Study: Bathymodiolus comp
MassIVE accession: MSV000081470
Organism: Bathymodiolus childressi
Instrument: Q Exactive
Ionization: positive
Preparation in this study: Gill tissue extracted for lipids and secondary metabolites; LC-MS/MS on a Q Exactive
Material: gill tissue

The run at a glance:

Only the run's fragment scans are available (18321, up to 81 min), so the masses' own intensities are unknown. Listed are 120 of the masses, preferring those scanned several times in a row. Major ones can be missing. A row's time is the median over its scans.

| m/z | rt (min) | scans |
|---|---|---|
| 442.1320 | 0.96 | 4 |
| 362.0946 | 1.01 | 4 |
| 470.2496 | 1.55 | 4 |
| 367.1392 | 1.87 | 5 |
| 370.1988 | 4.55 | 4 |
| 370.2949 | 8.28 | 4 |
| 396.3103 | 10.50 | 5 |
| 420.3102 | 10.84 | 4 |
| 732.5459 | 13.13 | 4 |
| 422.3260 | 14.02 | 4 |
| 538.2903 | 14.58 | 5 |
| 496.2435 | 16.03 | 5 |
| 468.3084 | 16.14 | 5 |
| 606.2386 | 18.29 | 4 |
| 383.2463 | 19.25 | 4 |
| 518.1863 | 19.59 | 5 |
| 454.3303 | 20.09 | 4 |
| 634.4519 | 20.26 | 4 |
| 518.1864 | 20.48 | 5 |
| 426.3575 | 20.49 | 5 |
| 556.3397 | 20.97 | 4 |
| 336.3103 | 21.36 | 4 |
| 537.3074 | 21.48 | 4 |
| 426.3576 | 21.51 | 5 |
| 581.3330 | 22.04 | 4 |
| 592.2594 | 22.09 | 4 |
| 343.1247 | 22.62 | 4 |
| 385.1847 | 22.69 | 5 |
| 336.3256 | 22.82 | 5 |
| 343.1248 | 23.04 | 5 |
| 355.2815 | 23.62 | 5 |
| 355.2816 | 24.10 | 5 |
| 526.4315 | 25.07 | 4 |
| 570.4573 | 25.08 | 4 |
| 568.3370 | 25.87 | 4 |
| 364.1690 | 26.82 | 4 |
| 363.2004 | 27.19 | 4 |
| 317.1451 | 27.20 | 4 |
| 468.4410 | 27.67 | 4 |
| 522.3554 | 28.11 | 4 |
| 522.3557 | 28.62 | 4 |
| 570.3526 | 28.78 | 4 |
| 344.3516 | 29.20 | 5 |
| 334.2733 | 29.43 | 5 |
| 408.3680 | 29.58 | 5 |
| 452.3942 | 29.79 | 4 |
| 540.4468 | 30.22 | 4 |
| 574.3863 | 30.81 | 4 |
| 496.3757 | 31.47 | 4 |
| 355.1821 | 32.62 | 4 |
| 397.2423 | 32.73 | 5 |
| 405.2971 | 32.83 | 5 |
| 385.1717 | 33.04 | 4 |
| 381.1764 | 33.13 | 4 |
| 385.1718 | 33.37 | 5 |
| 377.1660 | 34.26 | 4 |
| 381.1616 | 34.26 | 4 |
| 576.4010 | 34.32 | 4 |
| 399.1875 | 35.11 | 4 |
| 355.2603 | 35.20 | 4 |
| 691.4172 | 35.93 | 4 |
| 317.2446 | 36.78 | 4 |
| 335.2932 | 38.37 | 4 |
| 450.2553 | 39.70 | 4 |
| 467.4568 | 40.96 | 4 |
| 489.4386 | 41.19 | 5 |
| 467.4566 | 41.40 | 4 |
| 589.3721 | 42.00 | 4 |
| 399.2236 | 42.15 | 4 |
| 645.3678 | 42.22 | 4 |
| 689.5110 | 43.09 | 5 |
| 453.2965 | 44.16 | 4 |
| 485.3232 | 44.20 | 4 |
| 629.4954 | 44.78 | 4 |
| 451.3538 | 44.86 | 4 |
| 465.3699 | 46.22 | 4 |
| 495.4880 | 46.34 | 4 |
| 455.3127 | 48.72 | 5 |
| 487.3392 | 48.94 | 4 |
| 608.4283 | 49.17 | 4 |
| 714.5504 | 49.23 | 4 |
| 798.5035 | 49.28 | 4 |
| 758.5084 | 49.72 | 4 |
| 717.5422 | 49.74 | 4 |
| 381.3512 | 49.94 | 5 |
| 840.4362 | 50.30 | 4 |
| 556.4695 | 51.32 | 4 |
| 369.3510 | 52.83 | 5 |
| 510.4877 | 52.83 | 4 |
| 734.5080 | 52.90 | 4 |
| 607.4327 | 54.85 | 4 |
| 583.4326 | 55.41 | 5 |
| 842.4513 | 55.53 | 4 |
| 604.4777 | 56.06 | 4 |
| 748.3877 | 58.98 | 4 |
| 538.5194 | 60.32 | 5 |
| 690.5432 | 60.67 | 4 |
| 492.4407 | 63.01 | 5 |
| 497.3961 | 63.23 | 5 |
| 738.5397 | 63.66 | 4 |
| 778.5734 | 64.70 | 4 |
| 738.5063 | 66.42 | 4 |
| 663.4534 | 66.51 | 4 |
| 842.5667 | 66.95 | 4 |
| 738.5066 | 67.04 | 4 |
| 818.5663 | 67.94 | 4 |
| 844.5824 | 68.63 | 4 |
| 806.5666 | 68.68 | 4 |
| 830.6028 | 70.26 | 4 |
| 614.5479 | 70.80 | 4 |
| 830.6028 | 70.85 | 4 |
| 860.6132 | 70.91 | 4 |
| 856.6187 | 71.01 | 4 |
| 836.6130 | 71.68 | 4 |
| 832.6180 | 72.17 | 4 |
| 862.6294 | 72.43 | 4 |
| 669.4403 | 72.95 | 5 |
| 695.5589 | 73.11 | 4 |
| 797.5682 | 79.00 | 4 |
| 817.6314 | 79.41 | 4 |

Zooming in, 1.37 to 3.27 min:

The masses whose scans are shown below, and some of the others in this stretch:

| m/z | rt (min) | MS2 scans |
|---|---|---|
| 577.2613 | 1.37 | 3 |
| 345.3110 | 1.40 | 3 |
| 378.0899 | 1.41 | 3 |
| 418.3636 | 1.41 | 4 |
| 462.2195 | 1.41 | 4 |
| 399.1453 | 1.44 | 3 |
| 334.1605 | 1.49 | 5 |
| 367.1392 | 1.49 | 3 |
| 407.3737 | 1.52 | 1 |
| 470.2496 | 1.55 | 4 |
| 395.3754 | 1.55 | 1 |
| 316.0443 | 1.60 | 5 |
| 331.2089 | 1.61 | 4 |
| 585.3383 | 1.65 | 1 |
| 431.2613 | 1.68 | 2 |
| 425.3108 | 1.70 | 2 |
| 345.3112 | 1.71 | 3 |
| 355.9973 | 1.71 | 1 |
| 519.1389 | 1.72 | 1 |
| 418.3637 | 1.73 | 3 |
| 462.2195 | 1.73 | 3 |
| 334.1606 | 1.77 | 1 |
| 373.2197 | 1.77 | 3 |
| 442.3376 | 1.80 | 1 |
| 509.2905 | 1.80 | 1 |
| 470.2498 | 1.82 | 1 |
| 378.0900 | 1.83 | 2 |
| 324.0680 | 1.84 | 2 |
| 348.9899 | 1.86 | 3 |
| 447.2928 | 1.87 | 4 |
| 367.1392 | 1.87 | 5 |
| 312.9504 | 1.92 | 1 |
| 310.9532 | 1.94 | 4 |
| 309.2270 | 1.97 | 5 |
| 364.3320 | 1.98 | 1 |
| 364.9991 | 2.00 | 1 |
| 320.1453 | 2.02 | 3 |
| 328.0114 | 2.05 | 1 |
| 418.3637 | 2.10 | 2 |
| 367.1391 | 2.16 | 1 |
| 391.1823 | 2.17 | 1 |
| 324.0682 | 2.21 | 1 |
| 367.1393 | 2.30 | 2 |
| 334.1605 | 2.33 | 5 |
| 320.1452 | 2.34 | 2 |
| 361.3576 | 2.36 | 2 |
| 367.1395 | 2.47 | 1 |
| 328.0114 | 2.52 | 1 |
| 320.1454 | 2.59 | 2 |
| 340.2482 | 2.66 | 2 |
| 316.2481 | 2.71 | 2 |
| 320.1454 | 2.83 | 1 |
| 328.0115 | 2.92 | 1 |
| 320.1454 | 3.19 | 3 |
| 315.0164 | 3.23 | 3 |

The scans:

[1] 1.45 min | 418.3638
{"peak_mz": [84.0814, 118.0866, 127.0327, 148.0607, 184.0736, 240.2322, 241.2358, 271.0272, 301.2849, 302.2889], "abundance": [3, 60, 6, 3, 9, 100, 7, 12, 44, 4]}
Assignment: Low-mass fragments fit 118.0866 C5H12NO2+. Tentative formulas, best first: C22H48N3O4+, score 0.47.

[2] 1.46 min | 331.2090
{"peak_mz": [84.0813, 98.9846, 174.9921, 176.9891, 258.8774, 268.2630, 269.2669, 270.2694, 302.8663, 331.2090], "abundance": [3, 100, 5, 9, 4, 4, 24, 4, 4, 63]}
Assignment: Tentatively PPG (5), CC(O)COC(C)COC(C)COC(C)COC(C)CO or a related isomer (C15H32O6, [M+Na]+). This ion alone may not settle the call.

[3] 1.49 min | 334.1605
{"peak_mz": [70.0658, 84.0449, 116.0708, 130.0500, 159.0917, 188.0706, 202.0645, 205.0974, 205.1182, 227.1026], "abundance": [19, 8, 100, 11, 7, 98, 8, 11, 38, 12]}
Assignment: Best ion formula, uncertain: C13H24N3O7+.
Assigned peaks: 227.1026: C10H15N2O4+ | 205.1182: C8H17N2O4+ | 205.0974: C11H13N2O2+ | 188.0706: C11H10NO2+ | 159.0917: C10H11N2+ | 130.0500: C5H8NO3+ | 116.0708: C5H10NO2+ | 84.0449: C4H6NO+ | 70.0658: C4H8N+

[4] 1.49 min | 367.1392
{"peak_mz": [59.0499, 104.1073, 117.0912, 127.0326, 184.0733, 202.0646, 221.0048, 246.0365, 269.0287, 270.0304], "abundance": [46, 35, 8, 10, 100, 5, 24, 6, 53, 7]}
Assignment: Possibly a dimer of the ion at 184.0733. Low-mass fragments fit 117.0912 C6H13O2+, 104.1073 C5H14NO+.

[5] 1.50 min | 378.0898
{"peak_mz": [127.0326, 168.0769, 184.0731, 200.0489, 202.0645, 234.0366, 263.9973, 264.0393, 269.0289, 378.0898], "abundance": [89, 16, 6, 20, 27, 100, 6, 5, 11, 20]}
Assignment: Ion C12H20N5O5S2+, likely [M+H]+ of C12H19N5O5S2; structure open.
Assigned peaks: 378.0898: C12H20N5O5S2+ (precursor) | 269.0289: C10H11N3O2S2+• | 234.0366: C7H12N3O2S2+ | 202.0645: C7H12N3O2S+ | 200.0489: C7H10N3O2S+ | 168.0769: C7H10N3O2+ | 127.0326: C5H7N2S+
Ranked candidates for C12H19N5O5S2 [M+H]+: Cn1cnc(SSCC(N)C(=O)NCC(=O)O)c1CC(N)C(=O)O (in silico): 0.16 | something else: 0.84

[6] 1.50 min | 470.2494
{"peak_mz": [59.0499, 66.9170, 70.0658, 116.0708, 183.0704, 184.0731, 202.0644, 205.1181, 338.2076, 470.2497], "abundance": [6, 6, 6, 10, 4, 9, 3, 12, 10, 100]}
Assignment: Losses from the precursor: C5H8O4 to 338.2076. Low-mass fragments fit 116.0708 C5H10NO2+, 70.0658 C4H8N+, 59.0499 C3H7O+. Tentative formulas, best first: C22H36N3O8+, score 0.20.

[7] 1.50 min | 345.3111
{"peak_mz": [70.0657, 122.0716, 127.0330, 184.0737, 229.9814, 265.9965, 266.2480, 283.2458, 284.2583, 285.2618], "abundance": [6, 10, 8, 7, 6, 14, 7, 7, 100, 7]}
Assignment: Best ion formula, uncertain: C19H41N2O3+. A better scan would help confirm this.
Assigned peaks: 284.2583: C17H34NO2+ | 266.2480: C17H32NO+ | 70.0657: C4H8N+

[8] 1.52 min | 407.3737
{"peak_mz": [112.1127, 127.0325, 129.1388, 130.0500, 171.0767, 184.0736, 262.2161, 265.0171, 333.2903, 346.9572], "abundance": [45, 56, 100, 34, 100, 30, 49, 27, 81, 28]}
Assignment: Low-mass fragments fit 171.0767 C7H11N2O3+, 130.0500 C5H8NO3+, 129.1388 C7H17N2+, 112.1127 C7H14N+.

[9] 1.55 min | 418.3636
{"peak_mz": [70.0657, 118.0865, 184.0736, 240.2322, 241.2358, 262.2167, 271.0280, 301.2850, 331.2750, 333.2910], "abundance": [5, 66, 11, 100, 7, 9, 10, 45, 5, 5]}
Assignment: Tentative formulas, best first: C22H48N3O4+, score 0.61. Assuming C22H48N3O4+: assigned ions: 333.2910 C21H37N2O+, 301.2850 C17H37N2O2+, 240.2322 C15H30NO+, 118.0865 C5H12NO2+, 70.0657 C4H8N+.

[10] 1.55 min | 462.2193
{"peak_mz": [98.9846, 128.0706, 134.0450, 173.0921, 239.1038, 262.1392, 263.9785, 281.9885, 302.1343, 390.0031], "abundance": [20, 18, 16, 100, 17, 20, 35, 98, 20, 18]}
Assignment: Ion C18H32N5O9+, likely [M+H]+ of C18H31N5O9; structure open.

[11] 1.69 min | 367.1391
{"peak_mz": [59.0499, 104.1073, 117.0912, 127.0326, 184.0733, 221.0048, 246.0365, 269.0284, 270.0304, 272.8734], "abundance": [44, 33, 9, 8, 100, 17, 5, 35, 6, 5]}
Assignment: Possibly a dimer of the ion at 184.0733. Low-mass fragments fit 117.0912 C6H13O2+, 104.1073 C5H14NO+.

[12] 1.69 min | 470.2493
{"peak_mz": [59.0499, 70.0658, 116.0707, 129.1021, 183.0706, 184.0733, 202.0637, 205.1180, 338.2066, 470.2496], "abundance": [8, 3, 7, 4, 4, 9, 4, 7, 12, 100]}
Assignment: Low-mass fragments fit 129.1021 C6H13N2O+, 116.0707 C5H10NO2+, 70.0658 C4H8N+.

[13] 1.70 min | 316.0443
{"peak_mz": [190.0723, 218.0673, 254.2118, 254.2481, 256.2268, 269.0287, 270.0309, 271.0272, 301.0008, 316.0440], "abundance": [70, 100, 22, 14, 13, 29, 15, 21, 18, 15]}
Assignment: Losses from the precursor: H3PO4 to 218.0673.

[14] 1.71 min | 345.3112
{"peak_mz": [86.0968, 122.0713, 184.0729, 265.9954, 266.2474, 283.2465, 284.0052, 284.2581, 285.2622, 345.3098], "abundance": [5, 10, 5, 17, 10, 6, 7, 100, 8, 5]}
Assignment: Best ion formula, uncertain: C19H41N2O3+. A better scan would help confirm this.

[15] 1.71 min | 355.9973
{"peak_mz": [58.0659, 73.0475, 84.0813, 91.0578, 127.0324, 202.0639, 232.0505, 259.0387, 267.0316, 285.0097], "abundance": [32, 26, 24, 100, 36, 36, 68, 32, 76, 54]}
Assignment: Low-mass fragments fit 84.0813 C5H10N+.

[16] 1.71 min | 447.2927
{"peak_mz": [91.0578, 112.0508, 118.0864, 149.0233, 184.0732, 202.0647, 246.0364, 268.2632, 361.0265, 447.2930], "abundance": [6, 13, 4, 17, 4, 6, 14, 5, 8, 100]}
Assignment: Low-mass fragments fit 118.0864 C5H12NO2+, 112.0508 C4H6N3O+.

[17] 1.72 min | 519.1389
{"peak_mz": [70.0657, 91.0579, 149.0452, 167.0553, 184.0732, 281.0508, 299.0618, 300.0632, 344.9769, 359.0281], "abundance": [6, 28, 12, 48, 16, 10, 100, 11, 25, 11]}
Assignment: Likely siloxane background ion.

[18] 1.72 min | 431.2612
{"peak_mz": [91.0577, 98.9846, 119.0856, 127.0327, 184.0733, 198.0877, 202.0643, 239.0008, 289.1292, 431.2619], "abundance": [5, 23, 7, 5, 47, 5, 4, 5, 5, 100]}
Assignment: Low-mass fragments fit 119.0856 C9H11+.

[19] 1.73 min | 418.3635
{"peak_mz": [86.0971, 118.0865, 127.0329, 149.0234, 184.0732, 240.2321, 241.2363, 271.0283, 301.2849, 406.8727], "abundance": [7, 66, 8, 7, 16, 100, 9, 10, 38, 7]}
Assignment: Tentative formulas, best first: C22H48N3O4+, score 0.52. Assuming C22H48N3O4+: assigned ions: 301.2849 C17H37N2O2+, 240.2321 C15H30NO+, 118.0865 C5H12NO2+, 86.0971 C5H12N+.

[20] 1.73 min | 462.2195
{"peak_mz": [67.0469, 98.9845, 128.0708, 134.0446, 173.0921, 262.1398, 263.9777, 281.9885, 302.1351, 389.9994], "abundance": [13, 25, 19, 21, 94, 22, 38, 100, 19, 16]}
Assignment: Ion C18H32N5O9+, likely [M+H]+ of C18H31N5O9; structure open. Likely class: Carboxylic acids and derivatives.
Assigned peaks: 302.1351: C12H20N3O6+ | 262.1398: C10H20N3O5+ | 173.0921: C7H13N2O3+ | 134.0446: C4H8NO4+ | 128.0708: C6H10NO2+
Ranked candidates for C18H31N5O9 [M+H]+: Ala-gamma-Glu-meso-Dap-Ala, CC(N)C(=O)NC(CCC(=O)NC(CCCC(N)C(=O)O)C(=O)NC(C)C(=O)O)C(=O)O: 0.49 | something else: 0.51

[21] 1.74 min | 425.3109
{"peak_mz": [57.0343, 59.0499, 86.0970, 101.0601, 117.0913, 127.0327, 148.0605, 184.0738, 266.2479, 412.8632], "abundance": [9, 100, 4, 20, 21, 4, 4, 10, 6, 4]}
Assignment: Likely PPG (7), CC(O)COC(C)COC(C)COC(C)COC(C)COC(C)COC(C)CO (C21H44O8, [M+H]+). Likely class: Organooxygen compounds.
Assigned peaks: 117.0913: C6H13O2+ | 101.0601: C5H9O2+ | 59.0499: C3H7O+ | 57.0343: C3H5O+
Ranked candidates for C21H44O8 [M+H]+: PPG (7), CC(O)COC(C)COC(C)COC(C)COC(C)COC(C)COC(C)CO: 0.71 | something else: 0.29

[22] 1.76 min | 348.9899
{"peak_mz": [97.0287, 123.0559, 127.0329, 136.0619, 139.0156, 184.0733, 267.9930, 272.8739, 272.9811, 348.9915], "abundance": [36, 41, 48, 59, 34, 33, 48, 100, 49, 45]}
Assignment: Low-mass fragments fit 136.0619 C5H6N5+, 123.0559 C6H7N2O+, 97.0287 C5H5O2+.

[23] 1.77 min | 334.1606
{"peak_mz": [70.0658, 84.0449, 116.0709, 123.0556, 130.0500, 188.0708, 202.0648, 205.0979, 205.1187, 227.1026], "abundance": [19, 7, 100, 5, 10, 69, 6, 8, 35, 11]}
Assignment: Best ion formula, uncertain: C13H24N3O7+.
Assigned peaks: 227.1026: C10H15N2O4+ | 205.1187: C8H17N2O4+ | 205.0979: C11H13N2O2+ | 188.0708: C11H10NO2+ | 130.0500: C5H8NO3+ | 123.0556: C6H7N2O+ | 116.0709: C5H10NO2+ | 84.0449: C4H6NO+ | 70.0658: C4H8N+

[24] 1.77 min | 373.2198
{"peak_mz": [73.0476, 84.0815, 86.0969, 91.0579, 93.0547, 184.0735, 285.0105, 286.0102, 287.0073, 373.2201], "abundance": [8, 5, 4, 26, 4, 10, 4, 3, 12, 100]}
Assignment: Low-mass fragments fit 93.0547 C3H9O3+, 86.0969 C5H12N+, 84.0815 C5H10N+.

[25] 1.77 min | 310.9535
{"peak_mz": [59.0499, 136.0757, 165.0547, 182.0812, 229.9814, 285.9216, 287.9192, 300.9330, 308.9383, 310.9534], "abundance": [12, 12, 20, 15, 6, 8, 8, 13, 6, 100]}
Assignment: No annotation.

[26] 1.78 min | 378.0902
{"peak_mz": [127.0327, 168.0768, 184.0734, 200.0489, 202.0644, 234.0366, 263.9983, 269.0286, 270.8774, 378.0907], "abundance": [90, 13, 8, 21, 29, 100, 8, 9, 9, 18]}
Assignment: Ion C12H20N5O5S2+, likely [M+H]+ of C12H19N5O5S2; structure open.
Assigned peaks: 378.0907: C12H20N5O5S2+ (precursor) | 234.0366: C7H12N3O2S2+ | 202.0644: C7H12N3O2S+ | 200.0489: C7H10N3O2S+ | 168.0768: C7H10N3O2+ | 127.0327: C5H7N2S+
Ranked candidates for C12H19N5O5S2 [M+H]+: Cn1cnc(SSCC(N)C(=O)NCC(=O)O)c1CC(N)C(=O)O (in silico): 0.16 | something else: 0.84

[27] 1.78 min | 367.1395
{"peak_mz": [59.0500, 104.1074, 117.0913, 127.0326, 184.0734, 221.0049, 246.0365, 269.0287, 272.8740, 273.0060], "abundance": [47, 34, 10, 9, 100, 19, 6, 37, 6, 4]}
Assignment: Possibly a dimer of the ion at 184.0734. Low-mass fragments fit 117.0913 C6H13O2+, 104.1074 C5H14NO+.

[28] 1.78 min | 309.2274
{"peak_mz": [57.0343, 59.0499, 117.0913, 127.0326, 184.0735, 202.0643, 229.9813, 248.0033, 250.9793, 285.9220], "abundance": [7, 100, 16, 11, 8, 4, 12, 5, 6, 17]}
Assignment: Ion C15H33O6+, likely [M+H]+ of C15H32O6; structure open. A better scan would help confirm this.
Assigned peaks: 117.0913: C6H13O2+ | 59.0499: C3H7O+ | 57.0343: C3H5O+

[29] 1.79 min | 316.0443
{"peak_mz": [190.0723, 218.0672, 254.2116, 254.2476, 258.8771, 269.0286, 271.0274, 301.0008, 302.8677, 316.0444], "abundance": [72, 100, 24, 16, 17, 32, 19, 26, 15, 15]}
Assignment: Losses from the precursor: H3PO4 to 218.0672.

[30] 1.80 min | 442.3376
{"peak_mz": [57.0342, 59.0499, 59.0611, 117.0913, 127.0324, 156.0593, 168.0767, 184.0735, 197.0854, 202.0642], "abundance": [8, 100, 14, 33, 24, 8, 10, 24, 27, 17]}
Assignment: Likely PPG (7), CC(O)COC(C)COC(C)COC(C)COC(C)COC(C)COC(C)CO (C21H44O8, [M+NH4]+).
Assigned peaks: 117.0913: C6H13O2+ | 59.0499: C3H7O+ | 57.0342: C3H5O+
Ranked candidates for C21H44O8 [M+NH4]+: PPG (7), CC(O)COC(C)COC(C)COC(C)COC(C)COC(C)COC(C)CO: 0.84 | something else: 0.16

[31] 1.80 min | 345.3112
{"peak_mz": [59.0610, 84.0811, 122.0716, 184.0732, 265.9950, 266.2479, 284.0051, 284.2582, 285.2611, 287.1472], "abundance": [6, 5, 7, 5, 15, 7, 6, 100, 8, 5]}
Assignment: Best ion formula, uncertain: C19H41N2O3+. A better scan would help confirm this.
Assigned peaks: 284.2582: C17H34NO2+ | 266.2479: C17H32NO+ | 84.0811: C5H10N+ | 59.0610: C2H7N2+

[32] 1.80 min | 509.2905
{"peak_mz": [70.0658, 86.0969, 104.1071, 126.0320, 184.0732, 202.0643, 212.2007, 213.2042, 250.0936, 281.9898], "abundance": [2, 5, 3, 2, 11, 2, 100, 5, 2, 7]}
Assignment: Unknown.

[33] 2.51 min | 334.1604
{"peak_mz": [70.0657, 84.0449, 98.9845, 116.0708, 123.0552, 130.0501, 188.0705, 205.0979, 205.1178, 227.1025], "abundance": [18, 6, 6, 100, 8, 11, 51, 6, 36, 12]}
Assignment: Best ion formula, uncertain: C13H24N3O7+.
Assigned peaks: 227.1025: C10H15N2O4+ | 205.0979: C11H13N2O2+ | 188.0705: C11H10NO2+ | 130.0501: C5H8NO3+ | 123.0552: C6H7N2O+ | 116.0708: C5H10NO2+ | 84.0449: C4H6NO+ | 70.0657: C4H8N+

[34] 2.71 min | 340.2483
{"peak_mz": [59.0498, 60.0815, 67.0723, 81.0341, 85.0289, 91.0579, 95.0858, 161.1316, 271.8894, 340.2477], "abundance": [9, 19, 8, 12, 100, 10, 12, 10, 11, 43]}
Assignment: Tentatively the lipid CAR 12:2 (C19H33NO4, [M+H]+).
Assigned peaks: 340.2477: C19H34NO4+ (precursor) | 95.0858: C7H11+ | 85.0289: C4H5O2+ | 81.0341: C5H5O+ | 60.0815: C3H10N+ | 59.0498: C3H7O+

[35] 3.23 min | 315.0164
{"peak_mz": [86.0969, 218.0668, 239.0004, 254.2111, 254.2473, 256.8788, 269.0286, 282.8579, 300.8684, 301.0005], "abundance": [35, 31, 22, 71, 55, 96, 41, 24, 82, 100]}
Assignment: Low-mass fragments fit 86.0969 C5H12N+.

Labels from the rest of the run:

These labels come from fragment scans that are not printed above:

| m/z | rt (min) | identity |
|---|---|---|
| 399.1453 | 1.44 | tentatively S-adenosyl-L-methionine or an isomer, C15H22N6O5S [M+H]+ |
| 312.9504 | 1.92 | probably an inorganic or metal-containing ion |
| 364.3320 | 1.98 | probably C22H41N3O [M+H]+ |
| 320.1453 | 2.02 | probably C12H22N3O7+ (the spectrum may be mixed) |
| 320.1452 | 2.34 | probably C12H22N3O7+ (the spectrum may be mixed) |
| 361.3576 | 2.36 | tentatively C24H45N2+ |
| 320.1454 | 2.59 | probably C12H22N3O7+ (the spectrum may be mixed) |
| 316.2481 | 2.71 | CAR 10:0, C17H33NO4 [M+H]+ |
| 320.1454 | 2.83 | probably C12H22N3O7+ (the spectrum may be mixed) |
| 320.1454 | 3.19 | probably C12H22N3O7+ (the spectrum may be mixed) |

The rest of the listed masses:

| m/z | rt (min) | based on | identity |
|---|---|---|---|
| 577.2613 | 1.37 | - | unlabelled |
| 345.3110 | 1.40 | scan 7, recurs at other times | tentatively C19H41N2O3+ (perhaps background, or a peak's tail) |
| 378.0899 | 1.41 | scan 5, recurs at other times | probably C12H19N5O5S2 [M+H]+ (perhaps background, or a peak's tail) |
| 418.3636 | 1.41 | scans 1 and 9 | unlabelled |
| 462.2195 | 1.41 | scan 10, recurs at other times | probably C18H31N5O9 [M+H]+ (perhaps background, or a peak's tail) |
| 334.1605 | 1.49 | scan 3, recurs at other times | tentatively C13H24N3O7+ (perhaps background, or a peak's tail) |
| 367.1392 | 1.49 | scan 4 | unlabelled |
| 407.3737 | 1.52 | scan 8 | unlabelled |
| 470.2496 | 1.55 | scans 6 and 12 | unlabelled |
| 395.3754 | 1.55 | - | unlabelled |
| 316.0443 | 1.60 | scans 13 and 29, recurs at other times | unlabelled (perhaps background, or a peak's tail) |
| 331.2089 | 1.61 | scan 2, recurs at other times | tentatively PPG (5) or an isomer, C15H32O6 [M+Na]+, usually a lab contaminant (perhaps background, or a peak's tail) |
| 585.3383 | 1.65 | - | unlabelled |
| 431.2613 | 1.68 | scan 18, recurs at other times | unlabelled (perhaps background, or a peak's tail) |
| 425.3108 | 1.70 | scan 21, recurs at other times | likely PPG (7), C21H44O8 [M+H]+, usually a lab contaminant (perhaps background, or a peak's tail) |
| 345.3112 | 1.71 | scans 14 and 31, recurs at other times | tentatively C19H41N2O3+ (perhaps background, or a peak's tail) |
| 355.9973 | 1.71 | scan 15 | unlabelled |
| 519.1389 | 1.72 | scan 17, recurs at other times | probably a siloxane background ion (perhaps background, or a peak's tail) |
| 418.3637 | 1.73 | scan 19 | unlabelled |
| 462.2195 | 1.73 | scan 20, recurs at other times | probably C18H31N5O9 [M+H]+ (perhaps background, or a peak's tail) |
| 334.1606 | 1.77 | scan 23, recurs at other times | tentatively C13H24N3O7+ (perhaps background, or a peak's tail) |
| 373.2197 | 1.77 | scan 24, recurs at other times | unlabelled (perhaps background, or a peak's tail) |
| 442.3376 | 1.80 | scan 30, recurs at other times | likely PPG (7), C21H44O8 [M+NH4]+, usually a lab contaminant (perhaps background, or a peak's tail) |
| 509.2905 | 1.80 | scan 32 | unlabelled |
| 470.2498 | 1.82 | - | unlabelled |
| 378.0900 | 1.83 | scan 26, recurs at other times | probably C12H19N5O5S2 [M+H]+ (perhaps background, or a peak's tail) |
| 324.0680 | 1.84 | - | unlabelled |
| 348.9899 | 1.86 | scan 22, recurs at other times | unlabelled (perhaps background, or a peak's tail) |
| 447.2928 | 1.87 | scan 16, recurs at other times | unlabelled (perhaps background, or a peak's tail) |
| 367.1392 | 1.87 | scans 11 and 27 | unlabelled |
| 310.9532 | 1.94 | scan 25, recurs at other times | unlabelled (perhaps background, or a peak's tail) |
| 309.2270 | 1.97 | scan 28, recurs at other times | probably C15H32O6 [M+H]+ (perhaps background, or a peak's tail) |
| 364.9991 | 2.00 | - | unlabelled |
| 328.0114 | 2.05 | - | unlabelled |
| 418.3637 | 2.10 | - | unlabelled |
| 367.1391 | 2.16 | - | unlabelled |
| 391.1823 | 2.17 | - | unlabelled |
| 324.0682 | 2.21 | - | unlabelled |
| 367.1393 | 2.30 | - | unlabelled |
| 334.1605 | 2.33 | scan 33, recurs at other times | tentatively C13H24N3O7+ (perhaps background, or a peak's tail) |
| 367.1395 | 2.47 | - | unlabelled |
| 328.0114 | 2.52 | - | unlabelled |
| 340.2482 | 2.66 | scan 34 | tentatively CAR 12:2, C19H33NO4 [M+H]+ |
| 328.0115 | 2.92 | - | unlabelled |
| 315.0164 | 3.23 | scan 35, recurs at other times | unlabelled (perhaps background, or a peak's tail) |